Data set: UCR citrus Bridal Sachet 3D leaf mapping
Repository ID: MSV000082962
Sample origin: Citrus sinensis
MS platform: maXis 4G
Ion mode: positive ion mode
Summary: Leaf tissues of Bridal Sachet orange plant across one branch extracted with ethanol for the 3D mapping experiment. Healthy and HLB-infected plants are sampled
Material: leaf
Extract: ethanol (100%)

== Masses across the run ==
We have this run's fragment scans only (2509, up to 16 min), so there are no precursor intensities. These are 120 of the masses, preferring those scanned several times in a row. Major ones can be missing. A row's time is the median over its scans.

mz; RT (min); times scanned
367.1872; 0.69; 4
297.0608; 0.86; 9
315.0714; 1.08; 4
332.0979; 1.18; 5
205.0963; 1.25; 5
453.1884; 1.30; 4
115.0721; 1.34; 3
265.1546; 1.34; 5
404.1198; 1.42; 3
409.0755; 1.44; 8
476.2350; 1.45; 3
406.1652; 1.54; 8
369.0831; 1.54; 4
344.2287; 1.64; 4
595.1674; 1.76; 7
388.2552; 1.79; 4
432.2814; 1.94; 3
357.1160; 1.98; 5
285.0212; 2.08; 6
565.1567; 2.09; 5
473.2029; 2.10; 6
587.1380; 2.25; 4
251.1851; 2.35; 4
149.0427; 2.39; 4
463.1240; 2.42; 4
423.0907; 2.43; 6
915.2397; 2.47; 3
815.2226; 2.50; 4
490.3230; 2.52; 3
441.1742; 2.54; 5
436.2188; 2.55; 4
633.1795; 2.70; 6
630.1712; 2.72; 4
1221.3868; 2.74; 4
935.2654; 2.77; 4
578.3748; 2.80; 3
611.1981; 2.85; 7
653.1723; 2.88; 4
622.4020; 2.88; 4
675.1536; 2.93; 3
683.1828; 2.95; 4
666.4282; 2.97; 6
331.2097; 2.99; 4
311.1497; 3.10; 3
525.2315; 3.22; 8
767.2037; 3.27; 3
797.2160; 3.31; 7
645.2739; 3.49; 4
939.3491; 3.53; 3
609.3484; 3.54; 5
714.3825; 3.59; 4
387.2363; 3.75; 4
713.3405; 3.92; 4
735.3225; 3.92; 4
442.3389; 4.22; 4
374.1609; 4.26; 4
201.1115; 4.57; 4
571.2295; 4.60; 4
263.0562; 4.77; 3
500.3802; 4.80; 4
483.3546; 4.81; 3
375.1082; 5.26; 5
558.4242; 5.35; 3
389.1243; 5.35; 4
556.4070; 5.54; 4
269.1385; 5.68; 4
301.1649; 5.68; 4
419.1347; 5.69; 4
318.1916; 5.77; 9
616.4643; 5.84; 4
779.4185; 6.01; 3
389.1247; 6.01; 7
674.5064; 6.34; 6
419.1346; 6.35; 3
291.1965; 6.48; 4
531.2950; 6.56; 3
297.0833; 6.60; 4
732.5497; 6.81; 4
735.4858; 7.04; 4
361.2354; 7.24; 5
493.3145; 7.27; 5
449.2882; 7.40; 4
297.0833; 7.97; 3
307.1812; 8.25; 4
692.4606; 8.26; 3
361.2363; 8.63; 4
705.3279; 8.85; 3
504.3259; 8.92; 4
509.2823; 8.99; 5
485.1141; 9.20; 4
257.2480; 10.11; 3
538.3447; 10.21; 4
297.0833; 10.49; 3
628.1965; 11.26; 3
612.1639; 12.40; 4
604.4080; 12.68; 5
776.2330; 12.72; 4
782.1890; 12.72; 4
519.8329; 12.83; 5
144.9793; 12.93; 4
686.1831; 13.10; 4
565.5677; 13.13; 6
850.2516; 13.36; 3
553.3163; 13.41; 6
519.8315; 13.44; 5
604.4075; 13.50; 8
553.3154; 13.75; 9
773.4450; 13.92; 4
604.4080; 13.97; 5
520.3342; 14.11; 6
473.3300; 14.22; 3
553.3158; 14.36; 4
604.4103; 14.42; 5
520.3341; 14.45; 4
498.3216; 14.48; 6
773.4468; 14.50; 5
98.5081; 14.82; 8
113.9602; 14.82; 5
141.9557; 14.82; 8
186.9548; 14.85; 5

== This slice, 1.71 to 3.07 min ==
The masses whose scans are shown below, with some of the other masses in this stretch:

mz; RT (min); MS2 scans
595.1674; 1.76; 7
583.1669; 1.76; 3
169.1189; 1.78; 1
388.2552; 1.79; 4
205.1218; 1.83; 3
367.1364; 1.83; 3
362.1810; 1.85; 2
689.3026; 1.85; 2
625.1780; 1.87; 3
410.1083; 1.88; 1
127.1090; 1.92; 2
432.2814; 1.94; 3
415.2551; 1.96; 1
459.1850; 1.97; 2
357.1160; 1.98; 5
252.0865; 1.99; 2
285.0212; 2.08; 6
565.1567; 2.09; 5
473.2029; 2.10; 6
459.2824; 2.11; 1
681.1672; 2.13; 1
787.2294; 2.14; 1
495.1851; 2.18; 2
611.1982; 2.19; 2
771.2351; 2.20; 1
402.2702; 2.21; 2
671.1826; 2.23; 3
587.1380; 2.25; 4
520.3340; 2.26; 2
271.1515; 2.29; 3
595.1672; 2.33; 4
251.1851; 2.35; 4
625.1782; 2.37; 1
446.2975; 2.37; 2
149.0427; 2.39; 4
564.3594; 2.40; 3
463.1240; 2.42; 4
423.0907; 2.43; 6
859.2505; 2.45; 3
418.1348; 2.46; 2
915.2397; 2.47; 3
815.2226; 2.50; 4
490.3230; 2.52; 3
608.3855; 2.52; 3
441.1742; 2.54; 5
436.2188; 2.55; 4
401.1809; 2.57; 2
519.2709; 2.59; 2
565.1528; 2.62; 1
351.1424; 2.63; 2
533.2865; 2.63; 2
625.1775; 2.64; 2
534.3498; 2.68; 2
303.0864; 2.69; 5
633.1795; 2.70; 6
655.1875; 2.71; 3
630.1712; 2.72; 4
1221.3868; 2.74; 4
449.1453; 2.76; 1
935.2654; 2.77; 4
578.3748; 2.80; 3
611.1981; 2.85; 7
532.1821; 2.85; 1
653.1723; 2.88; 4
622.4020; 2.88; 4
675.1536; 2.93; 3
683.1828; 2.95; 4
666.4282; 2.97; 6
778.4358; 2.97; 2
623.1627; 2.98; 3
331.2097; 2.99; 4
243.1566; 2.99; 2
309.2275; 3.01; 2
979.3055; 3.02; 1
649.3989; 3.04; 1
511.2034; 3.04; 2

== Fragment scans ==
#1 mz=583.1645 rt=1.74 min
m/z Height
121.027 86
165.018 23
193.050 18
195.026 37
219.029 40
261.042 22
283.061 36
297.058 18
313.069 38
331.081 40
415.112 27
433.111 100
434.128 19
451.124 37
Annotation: Tentative composition C26H31O15+. (p = 0.83).
Chance of each structure for C26H30O15 [M+H]+: O=C(CC(=O)c1c(O)c(C2OCC(O)C(O)C2O)c(O)c(C2OC(CO)C(O)C(O)C2O)c1O)c1ccc(O)cc1 6% | O=C1CC(c2ccc(O)c(O)c2)Oc2c1c(O)cc(O)c2C1OC(CO)C(O)C(O)C1OC1OCC(O)C(O)C1O 4% | something else 90%
Annotated peaks: 121.027: C7H5O2+ | 165.018: C8H5O4+ | 193.050: C10H9O4+ | 219.029: C11H7O5+ | 283.061: C16H11O5+ | 297.058: C13H13O8+ | 313.069: C17H13O6+ | 331.081: C17H15O7+ | 433.111: C21H21O10+ | 451.124: C21H23O11+

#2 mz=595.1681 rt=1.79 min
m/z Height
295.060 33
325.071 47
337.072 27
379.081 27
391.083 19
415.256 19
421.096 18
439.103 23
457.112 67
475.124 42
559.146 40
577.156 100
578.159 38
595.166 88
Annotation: [M+H]+ of Vicenin 2 (C27H30O15); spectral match. O=c1cc(-c2ccc(O)cc2)oc2c(C3OC(CO)C(O)C(O)C3O)c(O)c(C3OC(CO)C(O)C(O)C3O)c(O)c12. Compound class: Phenylpropanoids and polyketides / Flavonoids.
Annotated peaks: 295.060: C17H11O5+ | 325.071: C18H13O6+ | 391.083: C15H19O12+ | 421.096: C16H21O13+ | 439.103: C16H23O14+ | 457.112: C23H21O10+ | 475.124: C23H23O11+ | 559.146: C27H27O13+ (2 H2O lost) | 577.156: C27H29O14+ (H2O lost) | 595.166: C27H31O15+ precursor

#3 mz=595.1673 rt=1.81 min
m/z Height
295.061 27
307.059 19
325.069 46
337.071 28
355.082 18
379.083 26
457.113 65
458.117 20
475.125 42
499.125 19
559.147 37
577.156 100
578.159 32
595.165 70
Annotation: Level 2: Vicenin 2 | C27H30O15 | [M+H]+ | c1(O)c(C2OC(CO)C(O)C(O)C2O)c(O)c2c(=O)cc(-c3ccc(O)cc3)oc2c1C1OC(CO)C(O)C(O)C1O. (Phenylpropanoids and polyketides > Flavonoids).
Annotated peaks: 295.061: C17H11O5+ | 307.059: C18H11O5+ | 325.069: C18H13O6+ | 337.071: C19H13O6+ | 355.082: C19H15O7+ | 379.083: C14H19O12+ | 475.125: C23H23O11+ | 499.125: C25H23O11+ | 559.147: C27H27O13+ (2 H2O lost) | 577.156: C27H29O14+ (H2O lost) | 595.165: C27H31O15+ precursor

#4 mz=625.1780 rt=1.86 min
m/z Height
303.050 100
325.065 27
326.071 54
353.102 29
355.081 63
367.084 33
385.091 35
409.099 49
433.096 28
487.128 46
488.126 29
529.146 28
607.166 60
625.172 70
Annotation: The ion is C28H33O16+. (p = 0.98).
Annotated peaks: 303.050: C15H11O7+ | 353.102: C20H17O6+ | 355.081: C19H15O7+ | 367.084: C13H19O12+ | 385.091: C20H17O8+ | 409.099: C15H21O13+ | 433.096: C17H21O13+ | 487.128: C17H27O16+ | 607.166: C28H31O15+ (H2O lost) | 625.172: C28H33O16+ precursor

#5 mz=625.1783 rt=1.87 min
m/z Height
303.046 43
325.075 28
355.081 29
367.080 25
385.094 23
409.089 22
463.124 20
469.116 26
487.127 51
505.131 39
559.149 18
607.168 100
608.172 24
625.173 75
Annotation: The ion is C28H33O16+. (p = 0.99).
Annotated peaks: 303.046: C15H11O7+ | 325.075: C11H17O11+ | 355.081: C19H15O7+ | 367.080: C20H15O7+ | 463.124: C22H23O11+ | 469.116: C17H25O15+ | 487.127: C17H27O16+ | 505.131: C24H25O12+ | 607.168: C28H31O15+ (H2O lost) | 625.173: C28H33O16+ precursor

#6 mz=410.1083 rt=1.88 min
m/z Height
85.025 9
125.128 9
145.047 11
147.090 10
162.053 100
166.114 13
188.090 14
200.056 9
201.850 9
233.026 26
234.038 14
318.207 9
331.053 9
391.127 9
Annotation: Ion C18H20NO10+, likely [M+H]+ of C18H19NO10; structure open. A better scan would help confirm this. (p = 0.85).
Annotated peaks: 188.090: C8H14NO4+ | 200.056: C8H10NO5+ | 233.026: C8H9O8+ | 234.038: C11H8NO5+

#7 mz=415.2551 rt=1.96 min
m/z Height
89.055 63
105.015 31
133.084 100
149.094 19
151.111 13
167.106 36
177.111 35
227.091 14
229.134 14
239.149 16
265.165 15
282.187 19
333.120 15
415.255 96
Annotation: Tentative composition C18H39O10+. Some main peaks are unassigned, so the spectrum may be mixed.

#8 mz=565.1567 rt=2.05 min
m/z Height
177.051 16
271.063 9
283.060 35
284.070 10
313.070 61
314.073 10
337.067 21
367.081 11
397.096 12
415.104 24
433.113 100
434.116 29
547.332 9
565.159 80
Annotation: [M+H]+ of C26H28O14; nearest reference C1(O)C(CO)OC(c2c(O)cc(O)c3c(=O)c(-c4ccc(O)cc4)coc23)C(O)C1OC1OCC(O)C(O)C1O, or a close isomer. Compound class: Isoflavonoids.
Annotated peaks: 271.063: C8H15O10+ | 283.060: C16H11O5+ | 313.070: C17H13O6+ | 337.067: C19H13O6+ | 367.081: C20H15O7+ | 397.096: C14H21O13+ | 433.113: C21H21O10+ | 565.159: C26H29O14+ precursor

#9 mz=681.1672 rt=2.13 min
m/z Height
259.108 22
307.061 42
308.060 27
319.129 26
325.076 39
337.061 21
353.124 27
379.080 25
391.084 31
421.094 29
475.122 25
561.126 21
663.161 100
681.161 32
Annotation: Tentative composition C30H33O18+. A better scan would help confirm this. (p = 0.81).
Chance of each structure for C30H32O18 [M+H]+: O=C(O)CC(=O)OC1C(CO)OC(c2c(O)c(C3OC(CO)C(O)C(O)C3O)c3oc(-c4ccc(O)cc4)cc(=O)c3c2O)C(O)C1O 10% | something else 90%
Annotated peaks: 307.061: C18H11O5+ | 319.129: C21H19O3+ | 325.076: C11H17O11+ | 353.124: C17H21O8+ | 379.080: C21H15O7+ | 391.084: C15H19O12+ | 421.094: C16H21O13+ | 475.122: C23H23O11+ | 561.126: C26H25O14+ | 681.161: C30H33O18+ precursor

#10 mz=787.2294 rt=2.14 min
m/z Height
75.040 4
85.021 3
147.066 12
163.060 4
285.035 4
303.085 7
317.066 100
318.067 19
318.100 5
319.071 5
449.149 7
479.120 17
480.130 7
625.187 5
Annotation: [M+H]+ of C34H42O21; a weak lead is COc1cc(-c2oc3cc(O)cc(O)c3c(=O)c2OC2OC(COC3OC(C)C(O)C(O)C3O)C(O)C(O)C2OC2OC(CO)C(O)C(O)C2O)ccc1O or something close to it. (p = 0.51). Likely class: Flavonoids.
Annotated peaks: 147.066: C6H11O4+ | 303.085: C16H15O6+ | 317.066: C16H13O7+ | 449.149: C15H29O15+ | 625.187: C32H33O13+

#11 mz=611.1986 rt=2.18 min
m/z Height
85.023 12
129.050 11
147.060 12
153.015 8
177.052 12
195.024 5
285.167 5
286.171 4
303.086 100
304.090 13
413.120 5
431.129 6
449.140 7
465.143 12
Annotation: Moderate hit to Hesperidin, COc1ccc(C2CC(=O)c3c(O)cc(OC4OC(COC5OC(C)C(O)C(O)C5O)C(O)C(O)C4O)cc3O2)cc1O; C28H34O15 as [M+H]+. The formula is firmer than the structure. Could also be Neohesperidin (COc1ccc(C2CC(=O)c3c(O)cc(OC4OC(CO)C(O)C(O)C4OC4OC(C)C(O)C(O)C4O)cc3O2)cc1O). (Phenylpropanoids and polyketides > Flavonoids).
Annotated peaks: 177.052: C10H9O3+ | 303.086: C16H15O6+ | 413.120: C22H21O8+ | 431.129: C22H23O9+ | 449.140: C22H25O10+

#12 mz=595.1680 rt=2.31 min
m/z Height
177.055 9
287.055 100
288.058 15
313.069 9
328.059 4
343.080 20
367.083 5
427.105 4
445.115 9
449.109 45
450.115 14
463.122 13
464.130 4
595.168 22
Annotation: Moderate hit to kaempferol-3-O-rutinoside, CC1OC(OCC2OC(Oc3c(-c4ccc(O)cc4)oc4cc(O)cc(O)c4c3=O)C(O)C(O)C2O)C(O)C(O)C1O; C27H30O15 as [M+H]+. The formula is firmer than the structure. The spectrum does not separate it from Luteolin 7-rutinoside (CC1OC(OCC2OC(Oc3cc(O)c4c(=O)cc(-c5ccc(O)c(O)c5)oc4c3)C(O)C(O)C2O)C(O)C(O)C1O). (Phenylpropanoids and polyketides > Flavonoids).
Annotated peaks: 287.055: C15H11O6+ | 449.109: C21H21O11+ | 463.122: C22H23O11+ | 595.168: C27H31O15+ precursor

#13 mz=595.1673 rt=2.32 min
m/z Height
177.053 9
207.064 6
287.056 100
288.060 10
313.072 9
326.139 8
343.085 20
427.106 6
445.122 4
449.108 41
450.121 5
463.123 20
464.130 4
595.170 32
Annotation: [M+H]+ of C27H30O15. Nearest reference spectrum kaempferol-3-O-rutinoside, CC1OC(OCC2OC(Oc3c(-c4ccc(O)cc4)oc4cc(O)cc(O)c4c3=O)C(O)C(O)C2O)C(O)C(O)C1O; the fit is partial, so an isomer is as likely. Belongs to Phenylpropanoids and polyketides > Flavonoids.
Annotated peaks: 287.056: C15H11O6+ | 449.108: C21H21O11+ | 463.123: C22H23O11+ | 595.170: C27H31O15+ precursor

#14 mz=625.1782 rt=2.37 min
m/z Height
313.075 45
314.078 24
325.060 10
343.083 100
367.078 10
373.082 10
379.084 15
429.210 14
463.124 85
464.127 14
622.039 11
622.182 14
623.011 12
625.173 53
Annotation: The ion is C28H33O16+. (p = 0.98).
Annotated peaks: 313.075: C10H17O11+ | 367.078: C20H15O7+ | 379.084: C14H19O12+ | 463.124: C22H23O11+ | 625.173: C28H33O16+ precursor

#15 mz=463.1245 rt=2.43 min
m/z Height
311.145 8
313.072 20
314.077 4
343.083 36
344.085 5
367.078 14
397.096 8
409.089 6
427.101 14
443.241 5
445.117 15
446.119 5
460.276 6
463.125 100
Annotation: The ion is C22H23O11+. (p = 1.00). Likely class: Flavonoids.
Annotated peaks: 343.083: C18H15O7+ | 367.078: C20H15O7+ | 409.089: C22H17O8+ (3 H2O lost) | 427.101: C22H19O9+ (2 H2O lost) | 463.125: C22H23O11+ precursor

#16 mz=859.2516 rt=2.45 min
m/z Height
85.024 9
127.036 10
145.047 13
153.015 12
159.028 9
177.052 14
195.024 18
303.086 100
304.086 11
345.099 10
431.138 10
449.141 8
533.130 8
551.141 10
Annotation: Ion C37H47O23+, likely [M+H]+ of C37H46O23; structure open. (p = 0.90). Likely class: Flavonoids.
Annotated peaks: 159.028: C6H7O5+ | 177.052: C10H9O3+ | 303.086: C16H15O6+ | 345.099: C11H21O12+ | 449.141: C22H25O10+

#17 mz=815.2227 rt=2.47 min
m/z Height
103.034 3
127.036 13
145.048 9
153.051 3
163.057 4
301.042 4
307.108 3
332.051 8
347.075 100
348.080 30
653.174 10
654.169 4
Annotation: Ion C35H43O22+, likely [M+H]+ of C35H42O22; structure open. (p = 0.93).
Chance of each structure for C35H42O22 [M+H]+: COc1cc(-c2oc3c(OC)c(O)cc(O)c3c(=O)c2OC2OC(COC(=O)CC(C)(O)CC(=O)OC3OC(CO)C(O)C(O)C3O)C(O)C(O)C2O)ccc1O 16% | something else 84%
Annotated peaks: 145.048: C6H9O4+ | 301.042: C8H13O12+ | 347.075: C17H15O8+

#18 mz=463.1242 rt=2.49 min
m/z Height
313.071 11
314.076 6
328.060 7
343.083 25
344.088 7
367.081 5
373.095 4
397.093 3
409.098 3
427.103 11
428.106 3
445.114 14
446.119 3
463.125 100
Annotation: C22H22O11, [M+H]+: Scoparin or an isomer (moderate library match). COc1cc(-c2cc(=O)c3c(O)cc(O)c(C4OC(CO)C(O)C(O)C4O)c3o2)ccc1O The isomer Isoscoparin (COc1cc(-c2cc(=O)c3c(O)c(C4OC(CO)C(O)C(O)C4O)c(O)cc3o2)ccc1O) fits about as well. (Phenylpropanoids and polyketides / Flavonoids).
Annotated peaks: 313.071: C17H13O6+ | 343.083: C18H15O7+ | 367.081: C20H15O7+ | 397.093: C21H17O8+ | 427.103: C22H19O9+ (2 H2O lost) | 445.114: C22H21O10+ (H2O lost) | 463.125: C22H23O11+ precursor

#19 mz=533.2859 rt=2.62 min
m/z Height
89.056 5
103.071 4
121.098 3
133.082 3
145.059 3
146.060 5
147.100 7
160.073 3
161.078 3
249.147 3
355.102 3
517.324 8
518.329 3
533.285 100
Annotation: By mass alone: 145.059 C5H9N2O3+.

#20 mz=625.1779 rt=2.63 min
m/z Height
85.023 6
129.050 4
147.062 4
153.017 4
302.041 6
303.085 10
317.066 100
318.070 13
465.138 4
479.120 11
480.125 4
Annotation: The ion is C28H33O16+. (p = 1.00). Likely class: Flavonoids.
Annotated peaks: 303.085: C16H15O6+ | 317.066: C16H13O7+ | 465.138: C22H25O11+ | 479.120: C22H23O12+

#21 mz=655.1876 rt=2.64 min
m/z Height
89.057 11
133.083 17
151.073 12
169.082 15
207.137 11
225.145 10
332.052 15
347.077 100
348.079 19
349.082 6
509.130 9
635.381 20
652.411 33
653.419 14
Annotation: The ion is C29H35O17+. (p = 1.00). Likely class: Flavonoids.
Annotated peaks: 151.073: C9H11O2+ | 207.137: C13H19O2+ | 347.077: C17H15O8+ | 509.130: C23H25O13+

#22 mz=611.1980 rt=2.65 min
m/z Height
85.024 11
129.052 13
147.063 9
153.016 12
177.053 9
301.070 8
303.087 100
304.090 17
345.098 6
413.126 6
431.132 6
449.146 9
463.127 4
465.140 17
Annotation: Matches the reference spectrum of Hesperidin. Formula C28H34O15, ion [M+H]+, structure COc1ccc(C2CC(=O)c3c(O)cc(OC4OC(COC5OC(C)C(O)C(O)C5O)C(O)C(O)C4O)cc3O2)cc1O. Could also be 7-[(2-O-alpha-L-Rhamnopyranosyl-beta-D-glucopyranosyl)oxy]-4',5-dihydroxy-3'-methoxyflavanone (COc1cc(C2CC(=O)c3c(O)cc(OC4OC(CO)C(O)C(O)C4OC4OC(C)C(O)C(O)C4O)cc3O2)ccc1O). Class: Phenylpropanoids and polyketides > Flavonoids.
Annotated peaks: 153.016: C7H5O4+ | 177.053: C10H9O3+ | 303.087: C16H15O6+ | 345.098: C18H17O7+ | 413.126: C15H25O13+ | 431.132: C22H23O9+ | 465.140: C22H25O11+

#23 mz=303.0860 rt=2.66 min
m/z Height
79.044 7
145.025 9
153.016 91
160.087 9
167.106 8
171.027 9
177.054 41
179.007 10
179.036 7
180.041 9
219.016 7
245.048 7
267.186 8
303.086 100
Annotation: Ion C16H15O6+, likely [M+H]+ of C16H14O6; structure open. (p = 0.91).
Chance of each structure for C16H14O6 [M+H]+: COc1cc(C2CC(=O)c3c(O)cc(O)cc3O2)ccc1O 8% | homoeriodictyol chalcone, COc1cc(C=CC(=O)c2c(O)cc(O)cc2O)ccc1O 7% | something else 85%
Annotated peaks: 153.016: C7H5O4+ | 171.027: C7H7O5+ | 177.054: C10H9O3+ | 303.086: C16H15O6+ precursor

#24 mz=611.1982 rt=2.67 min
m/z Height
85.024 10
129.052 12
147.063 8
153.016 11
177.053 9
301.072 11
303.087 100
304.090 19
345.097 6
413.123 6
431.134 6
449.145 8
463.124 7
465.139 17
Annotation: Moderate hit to Hesperidin, COc1ccc(C2CC(=O)c3c(O)cc(OC4OC(COC5OC(C)C(O)C(O)C5O)C(O)C(O)C4O)cc3O2)cc1O; C28H34O15 as [M+H]+. The formula is firmer than the structure. The spectrum does not separate it from 7-[(2-O-alpha-L-Rhamnopyranosyl-beta-D-glucopyranosyl)oxy]-4',5-dihydroxy-3'-methoxyflavanone (COc1cc(C2CC(=O)c3c(O)cc(OC4OC(CO)C(O)C(O)C4OC4OC(C)C(O)C(O)C4O)cc3O2)ccc1O). Belongs to Phenylpropanoids and polyketides > Flavonoids.
Annotated peaks: 177.053: C10H9O3+ | 303.087: C16H15O6+ | 345.097: C18H17O7+ | 413.123: C22H21O8+ | 431.134: C22H23O9+ | 449.145: C22H25O10+ | 465.139: C22H25O11+

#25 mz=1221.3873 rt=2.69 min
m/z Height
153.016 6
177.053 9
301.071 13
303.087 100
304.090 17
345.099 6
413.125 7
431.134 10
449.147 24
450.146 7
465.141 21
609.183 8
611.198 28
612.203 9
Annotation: The ion is C56H69O30+. (p = 1.00). Likely class: Flavonoids.
Annotated peaks: 177.053: C10H9O3+ | 301.071: C16H13O6+ | 303.087: C16H15O6+

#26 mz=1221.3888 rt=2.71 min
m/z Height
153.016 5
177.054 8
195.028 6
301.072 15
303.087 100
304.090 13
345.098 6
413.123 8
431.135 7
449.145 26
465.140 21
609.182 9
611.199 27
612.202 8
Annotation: The ion is C56H69O30+. (p = 1.00). Likely class: Flavonoids.
Annotated peaks: 153.016: C7H5O4+ | 177.054: C10H9O3+ | 195.028: C9H7O5+ | 301.072: C16H13O6+ | 303.087: C16H15O6+ | 413.123: C22H21O8+

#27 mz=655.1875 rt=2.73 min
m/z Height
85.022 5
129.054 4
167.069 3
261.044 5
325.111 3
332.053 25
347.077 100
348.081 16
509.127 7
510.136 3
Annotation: The ion is C29H35O17+. (p = 1.00). Likely class: Flavonoids.
Annotated peaks: 129.054: C6H9O3+ | 261.044: C6H13O11+ | 347.077: C17H15O8+ | 509.127: C23H25O13+

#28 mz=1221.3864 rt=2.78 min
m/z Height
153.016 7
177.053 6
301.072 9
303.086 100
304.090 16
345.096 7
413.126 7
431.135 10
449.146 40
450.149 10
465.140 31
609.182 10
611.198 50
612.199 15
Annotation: The ion is C56H69O30+. (p = 1.00). Likely class: Flavonoids.
Annotated peaks: 177.053: C10H9O3+ | 301.072: C16H13O6+ | 303.086: C16H15O6+ | 345.096: C18H17O7+ | 413.126: C15H25O13+

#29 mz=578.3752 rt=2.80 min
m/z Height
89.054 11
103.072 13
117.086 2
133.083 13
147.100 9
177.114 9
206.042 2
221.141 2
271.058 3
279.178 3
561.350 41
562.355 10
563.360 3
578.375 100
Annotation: The ion is C25H56NO13+. (p = 0.98). Likely class: Organooxygen compounds.
Annotated peaks: 147.100: C7H15O3+ | 206.042: C10H8NO4+ | 279.178: C13H27O6+ | 561.350: C25H53O13+ (NH3 lost) | 578.375: C25H56NO13+ precursor

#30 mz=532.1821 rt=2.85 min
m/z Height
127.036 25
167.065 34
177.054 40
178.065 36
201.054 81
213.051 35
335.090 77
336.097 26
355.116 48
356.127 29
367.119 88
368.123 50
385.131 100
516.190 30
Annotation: Tentative composition C26H30NO11+. A better scan would help confirm this. (p = 0.83).
Annotated peaks: 177.054: C10H9O3+ | 178.065: C13H8N+ | 201.054: C12H9O3+ | 335.090: C20H15O5+ | 355.116: C20H19O6+ | 356.127: C23H18NO3+

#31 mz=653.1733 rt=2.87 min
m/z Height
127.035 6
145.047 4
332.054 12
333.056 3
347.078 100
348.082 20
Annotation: The ion is C29H33O17+. (p = 1.00)

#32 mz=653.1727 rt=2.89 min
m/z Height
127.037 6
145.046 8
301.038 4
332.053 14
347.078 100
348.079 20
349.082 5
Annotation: The ion is C29H33O17+. (p = 1.00)

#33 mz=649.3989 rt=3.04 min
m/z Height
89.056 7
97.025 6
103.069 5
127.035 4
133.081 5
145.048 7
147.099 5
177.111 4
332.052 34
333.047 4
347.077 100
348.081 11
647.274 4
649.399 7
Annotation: Tentative composition C29H61O15+.

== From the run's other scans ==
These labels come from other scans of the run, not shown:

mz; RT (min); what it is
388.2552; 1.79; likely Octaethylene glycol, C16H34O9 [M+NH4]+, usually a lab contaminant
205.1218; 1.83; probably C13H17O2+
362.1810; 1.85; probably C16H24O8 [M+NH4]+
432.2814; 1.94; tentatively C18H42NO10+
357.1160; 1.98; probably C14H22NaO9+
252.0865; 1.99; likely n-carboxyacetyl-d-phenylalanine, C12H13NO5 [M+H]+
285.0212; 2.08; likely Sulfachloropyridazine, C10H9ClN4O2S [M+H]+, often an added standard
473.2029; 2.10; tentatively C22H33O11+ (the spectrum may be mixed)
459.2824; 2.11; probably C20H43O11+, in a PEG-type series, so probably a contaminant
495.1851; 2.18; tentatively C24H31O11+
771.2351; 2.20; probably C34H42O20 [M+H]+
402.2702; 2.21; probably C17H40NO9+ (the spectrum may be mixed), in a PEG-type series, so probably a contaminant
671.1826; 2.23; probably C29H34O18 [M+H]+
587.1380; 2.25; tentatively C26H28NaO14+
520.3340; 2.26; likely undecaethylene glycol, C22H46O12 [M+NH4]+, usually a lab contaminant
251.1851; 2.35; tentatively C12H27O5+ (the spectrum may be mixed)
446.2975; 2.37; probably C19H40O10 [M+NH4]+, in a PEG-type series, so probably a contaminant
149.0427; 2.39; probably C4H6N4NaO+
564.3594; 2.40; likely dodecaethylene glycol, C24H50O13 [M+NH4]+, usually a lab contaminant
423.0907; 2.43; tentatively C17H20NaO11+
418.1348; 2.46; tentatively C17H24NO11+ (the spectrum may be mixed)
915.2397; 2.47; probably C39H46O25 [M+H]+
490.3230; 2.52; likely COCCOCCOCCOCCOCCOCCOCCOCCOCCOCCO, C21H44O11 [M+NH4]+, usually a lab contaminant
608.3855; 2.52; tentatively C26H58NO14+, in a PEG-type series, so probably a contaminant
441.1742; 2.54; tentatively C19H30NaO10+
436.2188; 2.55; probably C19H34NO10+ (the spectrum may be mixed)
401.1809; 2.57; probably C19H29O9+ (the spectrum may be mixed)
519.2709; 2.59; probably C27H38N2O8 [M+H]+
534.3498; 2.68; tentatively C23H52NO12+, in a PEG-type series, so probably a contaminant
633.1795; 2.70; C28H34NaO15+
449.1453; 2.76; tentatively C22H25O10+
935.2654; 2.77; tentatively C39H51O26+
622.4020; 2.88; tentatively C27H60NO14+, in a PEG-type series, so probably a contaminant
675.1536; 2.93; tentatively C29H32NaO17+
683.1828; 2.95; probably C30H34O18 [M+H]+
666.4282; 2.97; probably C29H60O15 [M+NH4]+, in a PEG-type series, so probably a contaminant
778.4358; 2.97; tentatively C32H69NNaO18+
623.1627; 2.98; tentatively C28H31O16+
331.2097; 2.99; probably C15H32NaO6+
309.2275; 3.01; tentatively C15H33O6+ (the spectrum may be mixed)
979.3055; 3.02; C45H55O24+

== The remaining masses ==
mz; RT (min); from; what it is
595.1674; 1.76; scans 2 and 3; putatively Vicenin 2, C27H30O15 [M+H]+
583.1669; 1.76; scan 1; tentatively C26H31O15+
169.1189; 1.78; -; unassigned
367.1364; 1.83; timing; probably [M+Na]+ of the molecule that gives 362.1810 (C16H24O8)
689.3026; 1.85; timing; probably [2M+H]+ of the molecule that gives 362.1810 (C16H24O8)
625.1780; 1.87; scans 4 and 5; C28H33O16+
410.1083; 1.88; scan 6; probably C18H19NO10 [M+H]+
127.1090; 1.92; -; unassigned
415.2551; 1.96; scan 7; tentatively C18H39O10+ (the spectrum may be mixed), in a PEG-type series, so probably a contaminant
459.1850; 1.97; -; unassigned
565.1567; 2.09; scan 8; tentatively O=c1c(-c2ccc(O)cc2)coc2c(C3OC(CO)C(O)C(OC4OCC(O)C(O)C4O)C3O)c(O)cc(O)c12 or an isomer, C26H28O14 [M+H]+
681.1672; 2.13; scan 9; tentatively C30H33O18+
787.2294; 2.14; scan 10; tentatively COc1cc(-c2oc3cc(O)cc(O)c3c(=O)c2OC2OC(COC3OC(C)C(O)C(O)C3O)C(O)C(O)C2OC2OC(CO)C(O)C(O)C2O)ccc1O or an isomer, C34H42O21 [M+H]+
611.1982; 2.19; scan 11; tentatively Hesperidin or an isomer, C28H34O15 [M+H]+
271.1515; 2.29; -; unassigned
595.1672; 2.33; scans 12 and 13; tentatively kaempferol-3-O-rutinoside or an isomer, C27H30O15 [M+H]+
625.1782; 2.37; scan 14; C28H33O16+
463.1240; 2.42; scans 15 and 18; tentatively Scoparin or an isomer, C22H22O11 [M+H]+
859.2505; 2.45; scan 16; probably C37H46O23 [M+H]+
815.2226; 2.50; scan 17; probably C35H42O22 [M+H]+
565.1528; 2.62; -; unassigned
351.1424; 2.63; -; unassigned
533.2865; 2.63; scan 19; unassigned
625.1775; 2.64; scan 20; C28H33O16+
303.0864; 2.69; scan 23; probably C16H14O6 [M+H]+
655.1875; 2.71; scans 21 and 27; C29H35O17+
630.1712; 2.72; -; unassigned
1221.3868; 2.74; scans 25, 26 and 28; C56H69O30+
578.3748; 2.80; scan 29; C25H56NO13+, in a PEG-type series, so probably a contaminant
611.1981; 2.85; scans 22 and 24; putatively Hesperidin or an isomer, C28H34O15 [M+H]+
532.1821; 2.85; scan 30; tentatively C26H30NO11+
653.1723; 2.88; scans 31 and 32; C29H33O17+
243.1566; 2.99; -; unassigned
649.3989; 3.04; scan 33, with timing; probably [M+H]+ of the molecule that gives 666.4282 (C29H60O15), in a PEG-type series, so probably a contaminant
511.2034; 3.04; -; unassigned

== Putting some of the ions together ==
- At 1.85 min, 3 masses probably come from one molecule, C16H24O8: 362.1810 [M+NH4]+, 367.1364 [M+Na]+ and 689.3026 [2M+H]+.
- At 2.97 min, 2 masses probably come from one molecule, C29H60O15, in a PEG-type series, so probably a contaminant: 666.4282 [M+NH4]+ and 649.3989 [M+H]+.